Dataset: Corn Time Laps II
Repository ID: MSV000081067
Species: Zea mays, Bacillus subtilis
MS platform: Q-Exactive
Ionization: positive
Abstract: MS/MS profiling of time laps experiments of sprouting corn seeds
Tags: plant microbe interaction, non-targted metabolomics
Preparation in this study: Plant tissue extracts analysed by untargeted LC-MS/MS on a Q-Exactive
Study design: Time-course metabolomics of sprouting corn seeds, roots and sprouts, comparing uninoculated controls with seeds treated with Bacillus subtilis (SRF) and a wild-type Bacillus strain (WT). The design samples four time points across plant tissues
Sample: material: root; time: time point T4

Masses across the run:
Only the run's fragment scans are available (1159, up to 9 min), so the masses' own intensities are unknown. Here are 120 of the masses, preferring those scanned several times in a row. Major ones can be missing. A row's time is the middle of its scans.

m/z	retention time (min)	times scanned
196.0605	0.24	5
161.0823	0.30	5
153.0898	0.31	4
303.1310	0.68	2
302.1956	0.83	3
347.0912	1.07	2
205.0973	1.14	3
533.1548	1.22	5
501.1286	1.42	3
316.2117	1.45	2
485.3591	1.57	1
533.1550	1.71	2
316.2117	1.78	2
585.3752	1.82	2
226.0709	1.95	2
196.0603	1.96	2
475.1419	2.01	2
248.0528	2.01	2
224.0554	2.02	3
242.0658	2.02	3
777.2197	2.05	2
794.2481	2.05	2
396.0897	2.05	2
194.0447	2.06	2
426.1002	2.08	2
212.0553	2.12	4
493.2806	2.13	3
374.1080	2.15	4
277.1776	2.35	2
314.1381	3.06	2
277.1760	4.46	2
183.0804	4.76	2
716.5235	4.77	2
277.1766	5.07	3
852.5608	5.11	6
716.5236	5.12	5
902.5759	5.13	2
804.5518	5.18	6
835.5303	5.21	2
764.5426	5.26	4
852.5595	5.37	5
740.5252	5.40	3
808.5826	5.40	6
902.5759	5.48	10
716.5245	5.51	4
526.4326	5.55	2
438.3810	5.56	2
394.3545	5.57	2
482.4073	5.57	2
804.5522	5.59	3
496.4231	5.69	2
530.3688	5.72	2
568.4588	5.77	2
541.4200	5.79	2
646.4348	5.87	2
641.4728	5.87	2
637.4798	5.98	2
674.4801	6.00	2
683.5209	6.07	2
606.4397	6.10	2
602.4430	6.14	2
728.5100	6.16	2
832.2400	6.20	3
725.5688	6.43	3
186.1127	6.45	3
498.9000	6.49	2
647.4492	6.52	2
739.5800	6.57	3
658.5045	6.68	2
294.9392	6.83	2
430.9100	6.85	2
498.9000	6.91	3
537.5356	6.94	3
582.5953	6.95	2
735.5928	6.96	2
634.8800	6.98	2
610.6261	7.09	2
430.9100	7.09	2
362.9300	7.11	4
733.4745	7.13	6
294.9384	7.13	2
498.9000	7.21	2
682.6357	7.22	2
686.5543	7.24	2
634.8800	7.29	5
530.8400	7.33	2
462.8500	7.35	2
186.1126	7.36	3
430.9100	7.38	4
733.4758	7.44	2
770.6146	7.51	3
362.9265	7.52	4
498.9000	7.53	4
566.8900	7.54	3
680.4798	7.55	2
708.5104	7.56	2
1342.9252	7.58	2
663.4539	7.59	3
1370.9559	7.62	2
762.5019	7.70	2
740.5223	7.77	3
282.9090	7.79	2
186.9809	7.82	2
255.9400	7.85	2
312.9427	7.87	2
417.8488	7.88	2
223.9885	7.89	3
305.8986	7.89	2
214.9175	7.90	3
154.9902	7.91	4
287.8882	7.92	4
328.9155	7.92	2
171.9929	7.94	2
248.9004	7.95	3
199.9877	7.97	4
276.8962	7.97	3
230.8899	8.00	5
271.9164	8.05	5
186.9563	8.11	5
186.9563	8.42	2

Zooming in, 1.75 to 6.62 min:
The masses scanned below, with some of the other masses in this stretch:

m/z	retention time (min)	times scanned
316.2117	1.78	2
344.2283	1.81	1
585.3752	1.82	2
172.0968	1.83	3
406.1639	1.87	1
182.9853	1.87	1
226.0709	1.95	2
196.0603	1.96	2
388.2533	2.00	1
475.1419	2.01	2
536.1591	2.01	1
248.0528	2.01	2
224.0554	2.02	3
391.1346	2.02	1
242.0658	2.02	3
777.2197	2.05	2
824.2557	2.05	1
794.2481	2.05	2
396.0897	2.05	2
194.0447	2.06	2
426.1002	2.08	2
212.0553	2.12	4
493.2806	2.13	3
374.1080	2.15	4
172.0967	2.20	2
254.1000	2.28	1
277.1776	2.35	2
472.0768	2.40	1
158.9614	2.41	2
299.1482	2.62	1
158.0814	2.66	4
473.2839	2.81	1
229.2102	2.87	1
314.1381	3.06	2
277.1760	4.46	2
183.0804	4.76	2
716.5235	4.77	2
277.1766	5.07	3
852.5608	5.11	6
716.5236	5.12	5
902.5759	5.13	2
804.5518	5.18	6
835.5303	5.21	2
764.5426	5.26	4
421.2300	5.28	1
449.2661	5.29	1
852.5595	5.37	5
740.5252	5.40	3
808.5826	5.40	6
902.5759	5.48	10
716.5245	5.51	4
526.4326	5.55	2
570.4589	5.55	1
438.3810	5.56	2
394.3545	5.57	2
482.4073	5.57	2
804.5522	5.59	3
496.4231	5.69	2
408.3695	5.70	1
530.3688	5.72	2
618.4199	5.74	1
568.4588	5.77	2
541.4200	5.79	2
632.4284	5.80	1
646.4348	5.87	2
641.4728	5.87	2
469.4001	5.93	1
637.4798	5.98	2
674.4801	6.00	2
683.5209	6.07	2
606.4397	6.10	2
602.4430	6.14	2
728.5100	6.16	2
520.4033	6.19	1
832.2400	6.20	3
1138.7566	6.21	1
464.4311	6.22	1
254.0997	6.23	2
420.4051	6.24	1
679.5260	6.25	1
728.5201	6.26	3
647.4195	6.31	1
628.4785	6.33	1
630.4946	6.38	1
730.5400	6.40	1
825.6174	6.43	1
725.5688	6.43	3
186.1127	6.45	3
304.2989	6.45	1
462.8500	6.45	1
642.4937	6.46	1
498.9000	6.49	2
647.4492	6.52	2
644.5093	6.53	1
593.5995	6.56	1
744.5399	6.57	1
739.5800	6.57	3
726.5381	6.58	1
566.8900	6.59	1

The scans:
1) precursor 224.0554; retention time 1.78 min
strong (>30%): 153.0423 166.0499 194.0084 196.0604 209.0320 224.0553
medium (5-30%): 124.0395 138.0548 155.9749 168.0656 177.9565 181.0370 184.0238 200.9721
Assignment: Ion C10H10NO5+, likely [M+H]+ of C10H9NO5; structure open.
Assigned peaks:
- 124.0395 C6H6NO2+
- 138.0548 C7H8NO2+ loss of C3H2O3
- 153.0423 C7H7NO3+•
- 166.0499 C8H8NO3+ loss of C2H2O2
- 168.0656 C8H10NO3+ loss of C2O2
- 181.0370 C8H7NO4+•
- 184.0238 C7H6NO5+ loss of C3H4
- 196.0604 C9H10NO4+ loss of CO
- 209.0320 C9H7NO5+•
- 224.0553 C10H10NO5+ (precursor)

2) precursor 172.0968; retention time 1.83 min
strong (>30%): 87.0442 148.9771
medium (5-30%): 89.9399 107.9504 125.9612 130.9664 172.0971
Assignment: Ion formula C8H14NO3+; adduct and structure open. This scan alone may not settle the call.
Assigned peaks:
- 87.0442 C4H7O2+ loss of C4H7NO
- 172.0971 C8H14NO3+ (precursor)

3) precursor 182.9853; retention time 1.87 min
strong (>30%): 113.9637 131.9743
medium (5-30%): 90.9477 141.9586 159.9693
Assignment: Likely inorganic or metal-containing ion.

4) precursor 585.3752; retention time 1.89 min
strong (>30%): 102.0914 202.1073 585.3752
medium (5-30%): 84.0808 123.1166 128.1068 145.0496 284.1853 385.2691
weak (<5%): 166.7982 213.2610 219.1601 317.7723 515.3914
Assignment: Best ion formula, uncertain: C30H53N2O9+.
Assigned peaks:
- 84.0808 C5H10N+
- 102.0914 C5H12NO+
- 123.1166 C9H15+
- 128.1068 C7H14NO+
- 145.0496 C6H9O4+
- 202.1073 C9H16NO4+
- 219.1601 C11H23O4+
- 284.1853 C15H26NO4+
- 385.2691 C20H37N2O5+
- 585.3752 C30H53N2O9+ (precursor)
Possible structures for C30H52N2O9 [M+H]+ (probability):
- CC1(C)CC(OC(=O)CCC(=O)OC2CC(C)(C)N(CCOC(=O)CCC(=O)O)C(C)(C)C2)CC(C)(C)N1CCO (in silico), p=0.10
- not listed, p=0.90

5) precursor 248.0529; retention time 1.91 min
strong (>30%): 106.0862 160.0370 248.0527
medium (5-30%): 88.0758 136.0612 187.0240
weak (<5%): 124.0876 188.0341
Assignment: Ion formula C10H11NNaO5+; adduct and structure open. This ion alone may not settle the call.

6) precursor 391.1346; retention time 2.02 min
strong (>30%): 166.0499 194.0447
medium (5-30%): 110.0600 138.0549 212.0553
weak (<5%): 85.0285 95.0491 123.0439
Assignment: Likely DIMBOA + O-Hex, COc1ccc2c(c1)OC(OC1OC(CO)C(O)C(O)C1O)C(=O)N2O or a close isomer (C15H19NO10, [M+NH4]+). Likely class: Organooxygen compounds.
Assigned peaks:
- 110.0600 C6H8NO+
- 138.0549 C7H8NO2+
- 166.0499 C8H8NO3+
- 194.0447 C9H8NO4+
- 212.0553 C9H10NO5+

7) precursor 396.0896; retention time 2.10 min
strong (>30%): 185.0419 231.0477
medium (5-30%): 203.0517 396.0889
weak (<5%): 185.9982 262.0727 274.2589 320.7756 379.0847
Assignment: Appears at about the same time as scan 6, and the two masses fit one molecule, C15H19NO10, as [M+NH4]+ there and [M+Na]+ here. Likely DIMBOA + O-Hex, COc1ccc2c(c1)OC(OC1OC(CO)C(O)C(O)C1O)C(=O)N2O or a close isomer (C15H19NO10, [M+Na]+).
Assigned peaks:
- 185.0419 C6H10NaO5+
- 203.0517 C6H12NaO6+
- 231.0477 C7H12NaO7+
- 262.0727 C13H12NO5+
- 396.0889 C15H19NNaO10+ (precursor)

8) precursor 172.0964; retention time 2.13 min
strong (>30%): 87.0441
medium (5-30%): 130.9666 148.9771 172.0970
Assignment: Ion formula C8H14NO3+; adduct and structure open. This scan alone may not settle the call.
Assigned peaks:
- 87.0441 C4H7O2+ loss of C4H7NO
- 172.0970 C8H14NO3+ (precursor)

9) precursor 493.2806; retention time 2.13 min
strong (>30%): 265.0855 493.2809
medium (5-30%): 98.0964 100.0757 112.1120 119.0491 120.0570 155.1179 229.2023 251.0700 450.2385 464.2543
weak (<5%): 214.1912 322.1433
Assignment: [M+H]+ of C28H36N4O4; a weak lead is O=C1C2c3cc(ccc3OC2c2ccc(O)cc2)C2CC(O)=NCCCN1CCCCNCCCN2 or something close to it. Likely class: 2-arylbenzofuran flavonoids.
Assigned peaks:
- 98.0964 C6H12N+
- 100.0757 C5H10NO+
- 112.1120 C7H14N+
- 119.0491 C8H7O+
- 120.0570 C8H8O+•
- 155.1179 C8H15N2O+
- 214.1912 C11H24N3O+
- 229.2023 C11H25N4O+
- 251.0700 C16H11O3+
- 265.0855 C17H13O3+
- 322.1433 C20H20NO3+
- 450.2385 C26H32N3O4+ loss of C2H5N
- 464.2543 C27H34N3O4+ loss of CH3N
- 493.2809 C28H37N4O4+ (precursor)
Possible structures for C28H36N4O4 [M+H]+ (probability):
- O=C1C2c3cc(ccc3OC2c2ccc(O)cc2)C2CC(O)=NCCCN1CCCCNCCCN2, p=0.35
- O=C1CC2NCCCNCCCCN(CCCN1)C(=O)C=Cc1ccc(O)c(c1)Oc1ccc2cc1, p=0.12
- O=C1CC2NCCCNCCCCN(CCCN1)C(=O)C1c3c(cccc32)OC1c1ccc(O)cc1, p=0.11
- O=C1CC2NCCCCNCCCN(CCCN1)C(=O)C1c3cc2ccc3OC1c1ccc(O)cc1, p=0.06
- not listed, p=0.36

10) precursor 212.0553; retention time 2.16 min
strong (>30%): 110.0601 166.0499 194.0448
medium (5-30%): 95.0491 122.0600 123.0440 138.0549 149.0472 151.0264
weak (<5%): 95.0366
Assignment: Likely DIMBOA, COc1ccc2c(c1)OC(O)C(=O)N2O (C9H9NO5, [M+H]+). Likely class: Benzoxazines.
Assigned peaks:
- 95.0491 C6H7O+
- 110.0601 C6H8NO+
- 122.0600 C7H8NO+ loss of C2H2O4
- 123.0440 C7H7O2+ loss of C2H3NO3
- 138.0549 C7H8NO2+ loss of C2H2O3
- 166.0499 C8H8NO3+ loss of CH2O2
- 194.0448 C9H8NO4+ loss of H2O
Possible structures for C9H9NO5 [M+H]+ (probability):
- DIMBOA, COc1ccc2c(c1)OC(O)C(=O)N2O, p=0.80
- not listed, p=0.20

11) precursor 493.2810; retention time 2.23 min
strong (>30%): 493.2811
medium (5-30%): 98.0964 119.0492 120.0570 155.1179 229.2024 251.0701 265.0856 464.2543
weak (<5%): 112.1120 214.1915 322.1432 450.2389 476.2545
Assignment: [M+H]+ of C28H36N4O4; a weak lead is O=C1C2c3cc(ccc3OC2c2ccc(O)cc2)C2CC(O)=NCCCN1CCCCNCCCN2 or something close to it. Likely class: 2-arylbenzofuran flavonoids.
Assigned peaks:
- 98.0964 C6H12N+
- 112.1120 C7H14N+
- 119.0492 C8H7O+
- 120.0570 C8H8O+•
- 155.1179 C8H15N2O+
- 214.1915 C11H24N3O+
- 229.2024 C11H25N4O+
- 251.0701 C16H11O3+
- 265.0856 C17H13O3+
- 322.1432 C20H20NO3+
- 450.2389 C26H32N3O4+ loss of C2H5N
- 464.2543 C27H34N3O4+ loss of CH3N
- 476.2545 C28H34N3O4+ loss of NH3
- 493.2811 C28H37N4O4+ (precursor)
Possible structures for C28H36N4O4 [M+H]+ (probability):
- O=C1C2c3cc(ccc3OC2c2ccc(O)cc2)C2CC(O)=NCCCN1CCCCNCCCN2, p=0.35
- O=C1CC2NCCCNCCCCN(CCCN1)C(=O)C=Cc1ccc(O)c(c1)Oc1ccc2cc1, p=0.12
- O=C1CC2NCCCNCCCCN(CCCN1)C(=O)C1c3c(cccc32)OC1c1ccc(O)cc1, p=0.11
- O=C1CC2NCCCCNCCCN(CCCN1)C(=O)C1c3cc2ccc3OC1c1ccc(O)cc1, p=0.06
- not listed, p=0.36

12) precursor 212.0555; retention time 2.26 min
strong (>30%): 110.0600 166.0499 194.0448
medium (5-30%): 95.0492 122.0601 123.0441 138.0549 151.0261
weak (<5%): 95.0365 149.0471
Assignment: Likely DIMBOA, COc1ccc2c(c1)OC(O)C(=O)N2O (C9H9NO5, [M+H]+). Likely class: Benzoxazines.
Assigned peaks:
- 95.0492 C6H7O+
- 110.0600 C6H8NO+
- 122.0601 C7H8NO+ loss of C2H2O4
- 123.0441 C7H7O2+ loss of C2H3NO3
- 138.0549 C7H8NO2+ loss of C2H2O3
- 166.0499 C8H8NO3+ loss of CH2O2
- 194.0448 C9H8NO4+ loss of H2O
Possible structures for C9H9NO5 [M+H]+ (probability):
- DIMBOA, COc1ccc2c(c1)OC(O)C(=O)N2O, p=0.80
- not listed, p=0.20

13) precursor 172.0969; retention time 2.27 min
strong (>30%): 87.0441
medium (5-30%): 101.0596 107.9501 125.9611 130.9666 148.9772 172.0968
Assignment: Ion formula C8H14NO3+; adduct and structure open. This scan alone may not settle the call.
Assigned peaks:
- 87.0441 C4H7O2+ loss of C4H7NO
- 101.0596 C5H9O2+ loss of C3H5NO
- 172.0968 C8H14NO3+ (precursor)

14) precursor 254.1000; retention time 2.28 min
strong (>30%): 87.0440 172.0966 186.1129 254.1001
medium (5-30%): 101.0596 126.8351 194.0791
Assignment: Tentatively 2-[acetyl(2-acetyloxyethyl)amino]ethyl acetate, CC(=O)OCCN(CCOC(C)=O)C(C)=O (C10H17NO5, [M+Na]+). Likely class: Carboxylic acids and derivatives.
Assigned peaks:
- 87.0440 C4H7O2+
- 101.0596 C5H9O2+
- 172.0966 C8H14NO3+ loss of C2H3NaO2
- 186.1129 C9H16NO3+ loss of CHNaO2
- 194.0791 C8H13NNaO3+ loss of C2H4O2
- 254.1001 C10H17NNaO5+ (precursor)
Possible structures for C10H17NO5 [M+Na]+ (probability):
- 2-[acetyl(2-acetyloxyethyl)amino]ethyl acetate, CC(=O)OCCN(CCOC(C)=O)C(C)=O, p=0.65
- not listed, p=0.35

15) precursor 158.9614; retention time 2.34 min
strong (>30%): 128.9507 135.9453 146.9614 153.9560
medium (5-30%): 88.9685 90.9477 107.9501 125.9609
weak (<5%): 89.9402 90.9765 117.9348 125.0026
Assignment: Likely salt cluster ion.

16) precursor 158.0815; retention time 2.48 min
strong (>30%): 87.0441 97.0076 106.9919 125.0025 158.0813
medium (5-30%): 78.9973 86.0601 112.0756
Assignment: Best ion formula, uncertain: C7H12NO3+. Much of the strong signal is not assigned to this ion.

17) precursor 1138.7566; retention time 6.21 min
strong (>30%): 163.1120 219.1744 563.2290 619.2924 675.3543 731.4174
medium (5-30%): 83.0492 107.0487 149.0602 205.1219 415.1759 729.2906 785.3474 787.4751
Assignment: Best ion formula, uncertain: C69H104NO12+.
Assigned peaks:
- 83.0492 C5H7O+
- 107.0487 C7H7O+
- 149.0602 C9H9O2+
- 163.1120 C11H15O+
- 205.1219 C13H17O2+
- 219.1744 C15H23O+
- 415.1759 C23H27O7+
- 675.3543 C40H51O9+
- 729.2906 C41H45O12+
- 731.4174 C44H59O9+
- 785.3474 C45H53O12+
- 787.4751 C48H67O9+
Possible structures for C69H100O12 [M+NH4]+ (probability):
- CC(C)(C)c1cc(CCC(=O)OC(OC(=O)CCc2cc(C(C)(C)C)c(O)c(C(C)(C)C)c2)(OC(=O)CCc2cc(C(C)(C)C)c(O)c(C(C)(C)C)c2)OC(=O)CCc2cc(C(C)(C)C)c(O)c(C(C)(C)C)c2)cc(C(C)(C)C)c1O, p=0.11
- CC(C)(C)c1cc(CCC(=O)OCC(COC(=O)CCc2cc(C(C)(C)C)c(O)c(C(C)(C)C)c2)(COC(=O)CCc2cc(C(C)(C)C)c(O)c(C(C)(C)C)c2)COC(=O)CCc2cc(C(C)(C)C)c(O)c(C(C)(C)C)c2)ccc1O, p=0.09
- not listed, p=0.80

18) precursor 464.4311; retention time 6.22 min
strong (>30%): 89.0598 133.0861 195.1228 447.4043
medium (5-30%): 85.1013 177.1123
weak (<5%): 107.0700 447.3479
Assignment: [M+NH4]+ of C26H54O5; a weak lead is 2-[2-[2-(2-octadecoxyethoxy)ethoxy]ethoxy]ethanol, CCCCCCCCCCCCCCCCCCOCCOCCOCCOCCO or something close to it. Likely class: Organooxygen compounds.
Assigned peaks:
- 85.1013 C6H13+
- 107.0700 C4H11O3+
- 195.1228 C8H19O5+
- 447.4043 C26H55O5+ loss of NH3

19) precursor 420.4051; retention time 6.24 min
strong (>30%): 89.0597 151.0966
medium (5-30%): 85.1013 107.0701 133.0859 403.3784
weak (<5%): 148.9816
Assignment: [M+NH4]+ of C24H50O4; a weak lead is 2-[2-(2-octadecoxyethoxy)ethoxy]ethanol, CCCCCCCCCCCCCCCCCCOCCOCCOCCO or something close to it. Likely class: Organooxygen compounds.
Assigned peaks:
- 85.1013 C6H13+
- 107.0701 C4H11O3+
- 151.0966 C6H15O4+
- 403.3784 C24H51O4+ loss of NH3

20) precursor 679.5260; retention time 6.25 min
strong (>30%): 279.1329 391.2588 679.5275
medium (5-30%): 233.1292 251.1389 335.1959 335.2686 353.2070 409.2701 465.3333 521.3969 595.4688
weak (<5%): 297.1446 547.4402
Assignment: Formula candidates: C39H71N2O7+, score 0.24. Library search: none.

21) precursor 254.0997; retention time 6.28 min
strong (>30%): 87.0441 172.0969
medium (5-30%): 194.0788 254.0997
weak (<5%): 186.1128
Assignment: Tentatively 2-[acetyl(2-acetyloxyethyl)amino]ethyl acetate, CC(=O)OCCN(CCOC(C)=O)C(C)=O (C10H17NO5, [M+Na]+). Likely class: Carboxylic acids and derivatives.
Assigned peaks:
- 87.0441 C4H7O2+
- 172.0969 C8H14NO3+ loss of C2H3NaO2
- 194.0788 C8H13NNaO3+ loss of C2H4O2
- 254.0997 C10H17NNaO5+ (precursor)
Possible structures for C10H17NO5 [M+Na]+ (probability):
- 2-[acetyl(2-acetyloxyethyl)amino]ethyl acetate, CC(=O)OCCN(CCOC(C)=O)C(C)=O, p=0.65
- not listed, p=0.35

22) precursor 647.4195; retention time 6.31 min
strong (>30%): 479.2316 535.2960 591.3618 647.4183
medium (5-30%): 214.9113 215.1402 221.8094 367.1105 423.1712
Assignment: Formula candidates: C30H63O14+, score 0.29. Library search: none.

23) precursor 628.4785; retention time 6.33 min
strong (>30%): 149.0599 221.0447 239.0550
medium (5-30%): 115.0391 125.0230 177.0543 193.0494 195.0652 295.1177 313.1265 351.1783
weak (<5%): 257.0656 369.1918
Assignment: Best ion formula, uncertain: C35H66NO8+.
Assigned peaks:
- 115.0391 C5H7O3+
- 125.0230 C6H5O3+
- 149.0599 C9H9O2+
- 177.0543 C10H9O3+
- 193.0494 C10H9O4+
- 195.0652 C10H11O4+
- 221.0447 C11H9O5+
- 239.0550 C11H11O6+
- 257.0656 C11H13O7+
- 295.1177 C15H19O6+
- 313.1265 C15H21O7+

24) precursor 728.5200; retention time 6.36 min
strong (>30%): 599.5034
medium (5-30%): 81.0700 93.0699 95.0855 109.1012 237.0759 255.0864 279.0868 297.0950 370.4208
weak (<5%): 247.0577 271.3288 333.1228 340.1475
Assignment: [M+NH4]+ of C40H71O8P; a weak lead is CCCCCC=CCC=CCCCCCCCC(=O)OCC(COP(=O)(O)OC)OC(=O)CCCCCCCC=CCC=CCCCCC or something close to it. This scan alone may not settle the call.
Assigned peaks:
- 81.0700 C6H9+
- 93.0699 C7H9+
- 95.0855 C7H11+
- 109.1012 C8H13+
- 237.0759 C12H13O5+
- 247.0577 C6H16O8P+
- 333.1228 C18H22O4P+
- 599.5034 C39H67O4+

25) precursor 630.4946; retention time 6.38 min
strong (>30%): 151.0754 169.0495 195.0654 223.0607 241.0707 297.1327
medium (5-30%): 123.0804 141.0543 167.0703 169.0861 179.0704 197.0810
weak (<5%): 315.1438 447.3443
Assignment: Ion C35H68NO8+, likely [M+NH4]+ of C35H64O8; structure open.
Assigned peaks:
- 123.0804 C8H11O+
- 141.0543 C7H9O3+
- 151.0754 C9H11O2+
- 167.0703 C9H11O3+
- 169.0495 C8H9O4+
- 169.0861 C9H13O3+
- 179.0704 C10H11O3+
- 195.0654 C10H11O4+
- 197.0810 C10H13O4+
- 223.0607 C11H11O5+
- 241.0707 C11H13O6+
- 297.1327 C15H21O6+
- 315.1438 C15H23O7+

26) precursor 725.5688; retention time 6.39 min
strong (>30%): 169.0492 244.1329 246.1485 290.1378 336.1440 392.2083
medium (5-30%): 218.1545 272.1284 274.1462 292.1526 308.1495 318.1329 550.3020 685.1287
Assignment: Formula candidates: C41H77N2O8+, score 0.12. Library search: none.

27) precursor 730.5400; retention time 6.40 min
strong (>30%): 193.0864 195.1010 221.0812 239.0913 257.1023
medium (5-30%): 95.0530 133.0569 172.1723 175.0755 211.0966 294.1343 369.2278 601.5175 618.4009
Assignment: Best ion formula, uncertain: C40H77NO8P+. This scan alone may not settle the call.
Assigned peaks:
- 175.0755 C11H11O2+
- 193.0864 C11H13O3+
- 195.1010 C11H15O3+
- 211.0966 C11H15O4+
- 221.0812 C12H13O4+
- 239.0913 C12H15O5+
- 294.1343 C15H20NO5+
- 601.5175 C39H69O4+

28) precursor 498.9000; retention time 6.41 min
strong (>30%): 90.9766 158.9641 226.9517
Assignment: Likely salt cluster ion.

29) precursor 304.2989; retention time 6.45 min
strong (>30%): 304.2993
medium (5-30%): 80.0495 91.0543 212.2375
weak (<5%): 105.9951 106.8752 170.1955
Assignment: [M]+ of C21H38N; a weak lead is Benzododecinium, CCCCCCCCCCCC[N+](C)(C)Cc1ccccc1 or something close to it.
Assigned peaks:
- 80.0495 C5H6N+
- 91.0543 C7H7+
- 212.2375 C14H30N+ loss of C7H8
- 304.2993 C21H38N+ (precursor)

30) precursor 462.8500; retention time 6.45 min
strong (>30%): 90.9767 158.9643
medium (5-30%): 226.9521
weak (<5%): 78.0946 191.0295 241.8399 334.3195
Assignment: Probably not a sample metabolite as such: salt cluster ion, C4H8O10Cl2Na6K+.

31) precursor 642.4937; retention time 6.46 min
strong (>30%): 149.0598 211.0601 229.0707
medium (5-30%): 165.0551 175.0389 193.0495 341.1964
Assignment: Best ion formula, uncertain: C36H68NO8+.
Assigned peaks:
- 149.0598 C9H9O2+
- 165.0551 C9H9O3+
- 175.0389 C10H7O3+
- 193.0495 C10H9O4+
- 211.0601 C10H11O5+
- 229.0707 C10H13O6+
- 341.1964 C18H29O6+
Possible structures for C36H64O8 [M+NH4]+ (probability):
- CC(C)CCCCCCCCCCOC(=O)C1CC(C(=O)O)C(C(=O)O)CC1C(=O)OCCCCCCCCCCC(C)C, p=0.11
- not listed, p=0.89

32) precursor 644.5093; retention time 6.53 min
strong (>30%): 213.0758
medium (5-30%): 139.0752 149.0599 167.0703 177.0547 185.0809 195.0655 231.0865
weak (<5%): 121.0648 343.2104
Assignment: Ion C36H70NO8+, likely [M+NH4]+ of C36H66O8; structure open.
Assigned peaks:
- 121.0648 C8H9O+
- 139.0752 C8H11O2+
- 149.0599 C9H9O2+
- 167.0703 C9H11O3+
- 177.0547 C10H9O3+
- 185.0809 C9H13O4+
- 195.0655 C10H11O4+
- 213.0758 C10H13O5+
- 231.0865 C10H15O6+
- 343.2104 C18H31O6+

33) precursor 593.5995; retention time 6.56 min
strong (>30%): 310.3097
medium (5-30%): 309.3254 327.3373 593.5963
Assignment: Likely CCCCCCCCCCCCCCCCCC(=O)NCCNC(=O)CCCCCCCCCCCCCCCCC or a close isomer (C38H76N2O2, [M+H]+). Likely class: Fatty Acyls.
Assigned peaks:
- 309.3254 C20H41N2+
- 310.3097 C20H40NO+
- 327.3373 C20H43N2O+
- 593.5963 C38H77N2O2+ (precursor)

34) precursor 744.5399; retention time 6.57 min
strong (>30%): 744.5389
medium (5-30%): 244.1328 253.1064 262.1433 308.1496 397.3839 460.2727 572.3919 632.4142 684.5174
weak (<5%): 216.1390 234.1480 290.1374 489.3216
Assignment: Mass differences fit C2H4O2 to 684.5174. Formula candidates: C44H74NO8+, score 0.35. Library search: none.

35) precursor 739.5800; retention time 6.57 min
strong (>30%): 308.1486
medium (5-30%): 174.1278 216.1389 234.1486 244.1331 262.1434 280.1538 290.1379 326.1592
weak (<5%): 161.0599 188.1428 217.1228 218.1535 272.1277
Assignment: Low-mass fragments fit 174.1278 C12H16N+. Formula candidates: C42H79N2O8+, score 0.09. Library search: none.

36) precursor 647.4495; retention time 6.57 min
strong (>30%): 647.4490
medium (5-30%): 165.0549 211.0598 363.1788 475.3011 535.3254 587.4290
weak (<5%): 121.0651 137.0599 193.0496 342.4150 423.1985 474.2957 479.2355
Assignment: Ion C36H64NaO8+, likely [M+Na]+ of C36H64O8; structure open. Likely class: Carboxylic acids and derivatives.
Assigned peaks:
- 121.0651 C8H9O+
- 137.0599 C8H9O2+
- 165.0549 C9H9O3+
- 193.0496 C10H9O4+
- 211.0598 C10H11O5+
- 363.1788 C18H28NaO6+
- 423.1985 C20H32NaO8+
- 474.2957 C26H43NaO6+•
- 475.3011 C26H44NaO6+
- 535.3254 C28H48NaO8+
- 587.4290 C34H60NaO6+ loss of C2H4O2
- 647.4490 C36H64NaO8+ (precursor)

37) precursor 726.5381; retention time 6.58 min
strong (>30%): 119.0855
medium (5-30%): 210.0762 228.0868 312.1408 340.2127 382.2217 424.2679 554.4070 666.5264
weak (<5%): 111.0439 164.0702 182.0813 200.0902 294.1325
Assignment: Best ion formula, uncertain: C37H76NO12+. The call may need more than this one scan.
Assigned peaks:
- 119.0855 C9H11+
- 164.0702 C9H10NO2+
- 182.0813 C9H12NO3+
- 210.0762 C10H12NO4+
- 228.0868 C10H14NO5+
- 340.2127 C18H30NO5+
- 382.2217 C20H32NO6+

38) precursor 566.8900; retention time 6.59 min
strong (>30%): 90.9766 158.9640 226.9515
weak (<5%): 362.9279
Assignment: Likely salt cluster ion.

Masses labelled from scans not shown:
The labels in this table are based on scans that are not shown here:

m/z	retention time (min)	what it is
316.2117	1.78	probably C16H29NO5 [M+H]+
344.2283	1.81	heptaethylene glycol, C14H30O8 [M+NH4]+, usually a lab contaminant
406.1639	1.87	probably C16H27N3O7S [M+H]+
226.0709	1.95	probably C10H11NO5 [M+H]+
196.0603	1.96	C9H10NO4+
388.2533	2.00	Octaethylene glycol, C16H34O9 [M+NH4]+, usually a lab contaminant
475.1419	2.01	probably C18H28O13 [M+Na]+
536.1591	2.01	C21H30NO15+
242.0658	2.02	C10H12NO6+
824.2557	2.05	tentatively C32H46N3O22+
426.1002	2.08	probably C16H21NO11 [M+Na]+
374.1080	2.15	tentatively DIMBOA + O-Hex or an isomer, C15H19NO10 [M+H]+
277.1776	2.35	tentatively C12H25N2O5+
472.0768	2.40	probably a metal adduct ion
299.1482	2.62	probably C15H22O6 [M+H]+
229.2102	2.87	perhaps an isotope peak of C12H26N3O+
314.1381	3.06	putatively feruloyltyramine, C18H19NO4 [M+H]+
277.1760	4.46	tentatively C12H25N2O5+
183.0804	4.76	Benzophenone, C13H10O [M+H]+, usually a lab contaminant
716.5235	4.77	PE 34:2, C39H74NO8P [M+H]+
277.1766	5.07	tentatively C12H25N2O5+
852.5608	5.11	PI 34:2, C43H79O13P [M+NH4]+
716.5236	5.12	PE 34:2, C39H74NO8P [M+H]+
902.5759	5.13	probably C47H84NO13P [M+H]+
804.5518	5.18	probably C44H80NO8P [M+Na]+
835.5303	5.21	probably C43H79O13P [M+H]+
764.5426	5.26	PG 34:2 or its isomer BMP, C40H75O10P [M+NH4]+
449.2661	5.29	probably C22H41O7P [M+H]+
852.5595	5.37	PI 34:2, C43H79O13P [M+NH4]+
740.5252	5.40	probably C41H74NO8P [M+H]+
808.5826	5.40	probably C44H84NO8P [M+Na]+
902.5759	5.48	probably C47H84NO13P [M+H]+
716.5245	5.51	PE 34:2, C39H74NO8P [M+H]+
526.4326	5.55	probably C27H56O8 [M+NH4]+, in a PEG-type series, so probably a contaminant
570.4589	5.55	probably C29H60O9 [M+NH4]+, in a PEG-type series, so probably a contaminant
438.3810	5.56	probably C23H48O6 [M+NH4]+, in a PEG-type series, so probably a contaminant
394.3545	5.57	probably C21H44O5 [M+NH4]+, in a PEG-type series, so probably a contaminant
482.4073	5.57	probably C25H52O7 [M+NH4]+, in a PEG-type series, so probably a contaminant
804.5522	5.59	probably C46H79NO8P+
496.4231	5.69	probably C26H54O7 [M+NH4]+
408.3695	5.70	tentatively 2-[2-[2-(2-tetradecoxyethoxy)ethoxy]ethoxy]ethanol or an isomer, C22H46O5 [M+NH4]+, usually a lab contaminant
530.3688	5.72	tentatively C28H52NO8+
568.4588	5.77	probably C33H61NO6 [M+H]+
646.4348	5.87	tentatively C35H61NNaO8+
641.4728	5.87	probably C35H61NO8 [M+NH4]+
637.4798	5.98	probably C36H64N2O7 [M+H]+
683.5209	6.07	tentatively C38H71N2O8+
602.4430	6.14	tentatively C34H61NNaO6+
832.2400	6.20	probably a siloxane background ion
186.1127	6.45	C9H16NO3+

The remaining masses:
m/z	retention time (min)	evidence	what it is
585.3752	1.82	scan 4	tentatively C30H53N2O9+
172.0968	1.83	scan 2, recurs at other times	probably C8H14NO3+ (perhaps background, or a peak's tail)
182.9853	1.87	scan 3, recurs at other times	probably an inorganic or metal-containing ion (perhaps background, or a peak's tail)
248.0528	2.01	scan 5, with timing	probably [M+Na]+ of the molecule that gives 226.0709 (C10H11NO5)
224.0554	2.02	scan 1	probably C10H9NO5 [M+H]+
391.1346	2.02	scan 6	likely DIMBOA + O-Hex or an isomer, C15H19NO10 [M+NH4]+
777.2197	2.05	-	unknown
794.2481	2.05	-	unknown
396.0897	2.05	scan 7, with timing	probably [M+Na]+ of the molecule that gives 391.1346 (likely DIMBOA + O-Hex or an isomer)
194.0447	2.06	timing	probably [M+H-H2O]+ of the molecule that gives 212.0553 (likely DIMBOA)
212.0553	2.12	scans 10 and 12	likely DIMBOA, C9H9NO5 [M+H]+
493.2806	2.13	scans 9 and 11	tentatively O=C1C2c3cc(ccc3OC2c2ccc(O)cc2)C2CC(O)=NCCCN1CCCCNCCCN2 or an isomer, C28H36N4O4 [M+H]+
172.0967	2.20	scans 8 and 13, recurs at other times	probably C8H14NO3+ (perhaps background, or a peak's tail)
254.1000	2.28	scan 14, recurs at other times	tentatively 2-[acetyl(2-acetyloxyethyl)amino]ethyl acetate, C10H17NO5 [M+Na]+, usually a lab contaminant (perhaps background, or a peak's tail)
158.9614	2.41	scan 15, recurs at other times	probably a salt cluster ion (perhaps background, or a peak's tail)
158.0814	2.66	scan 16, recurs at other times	tentatively C7H12NO3+ (the spectrum may be mixed) (perhaps background, or a peak's tail)
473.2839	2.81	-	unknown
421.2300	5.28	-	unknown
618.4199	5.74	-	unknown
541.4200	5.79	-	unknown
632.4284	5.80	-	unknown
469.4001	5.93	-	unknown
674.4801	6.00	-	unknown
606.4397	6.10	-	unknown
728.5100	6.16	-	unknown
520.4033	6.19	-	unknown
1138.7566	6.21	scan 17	tentatively C69H104NO12+
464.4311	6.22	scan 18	tentatively 2-[2-[2-(2-octadecoxyethoxy)ethoxy]ethoxy]ethanol or an isomer, C26H54O5 [M+NH4]+, usually a lab contaminant
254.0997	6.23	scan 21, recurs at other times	tentatively 2-[acetyl(2-acetyloxyethyl)amino]ethyl acetate, C10H17NO5 [M+Na]+, usually a lab contaminant (perhaps background, or a peak's tail)
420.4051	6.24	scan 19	tentatively 2-[2-(2-octadecoxyethoxy)ethoxy]ethanol or an isomer, C24H50O4 [M+NH4]+, usually a lab contaminant
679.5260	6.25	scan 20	unknown
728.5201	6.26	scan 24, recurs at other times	tentatively CCCCCC=CCC=CCCCCCCCC(=O)OCC(COP(=O)(O)OC)OC(=O)CCCCCCCC=CCC=CCCCCC or an isomer, C40H71O8P [M+NH4]+ (perhaps background, or a peak's tail)
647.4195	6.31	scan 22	unknown
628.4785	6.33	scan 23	tentatively C35H66NO8+
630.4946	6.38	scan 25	probably C35H64O8 [M+NH4]+
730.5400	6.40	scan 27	tentatively C40H77NO8P+
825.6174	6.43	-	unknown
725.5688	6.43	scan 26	unknown
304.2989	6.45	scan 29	tentatively Benzododecinium or an isomer, C21H38N [M]+, usually a lab contaminant
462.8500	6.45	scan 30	probably a salt cluster ion
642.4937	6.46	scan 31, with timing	probably [M+NH4]+ of the molecule that gives 647.4492 (C36H64O8)
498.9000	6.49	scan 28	probably a salt cluster ion
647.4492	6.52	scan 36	probably C36H64O8 [M+Na]+
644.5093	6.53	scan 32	probably C36H66O8 [M+NH4]+
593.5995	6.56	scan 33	likely CCCCCCCCCCCCCCCCCC(=O)NCCNC(=O)CCCCCCCCCCCCCCCCC or an isomer, C38H76N2O2 [M+H]+, usually a lab contaminant
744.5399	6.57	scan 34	unknown
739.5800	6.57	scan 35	unknown
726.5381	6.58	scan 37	tentatively C37H76NO12+
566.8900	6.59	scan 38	probably a salt cluster ion

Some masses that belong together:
- At 1.95 min, 2 masses probably come from one molecule, C10H11NO5: 226.0709 [M+H]+ and 248.0528 [M+Na]+.
- At 2.02 min, 2 masses probably come from one molecule, likely DIMBOA + O-Hex or an isomer (C15H19NO10): 391.1346 [M+NH4]+ and 396.0897 [M+Na]+.
- At 2.12 min, 2 masses probably come from one molecule, likely DIMBOA (C9H9NO5): 212.0553 [M+H]+ and 194.0447 [M+H-H2O]+.
- At 6.52 min, 2 masses probably come from one molecule, C36H64O8: 647.4492 [M+Na]+ and 642.4937 [M+NH4]+.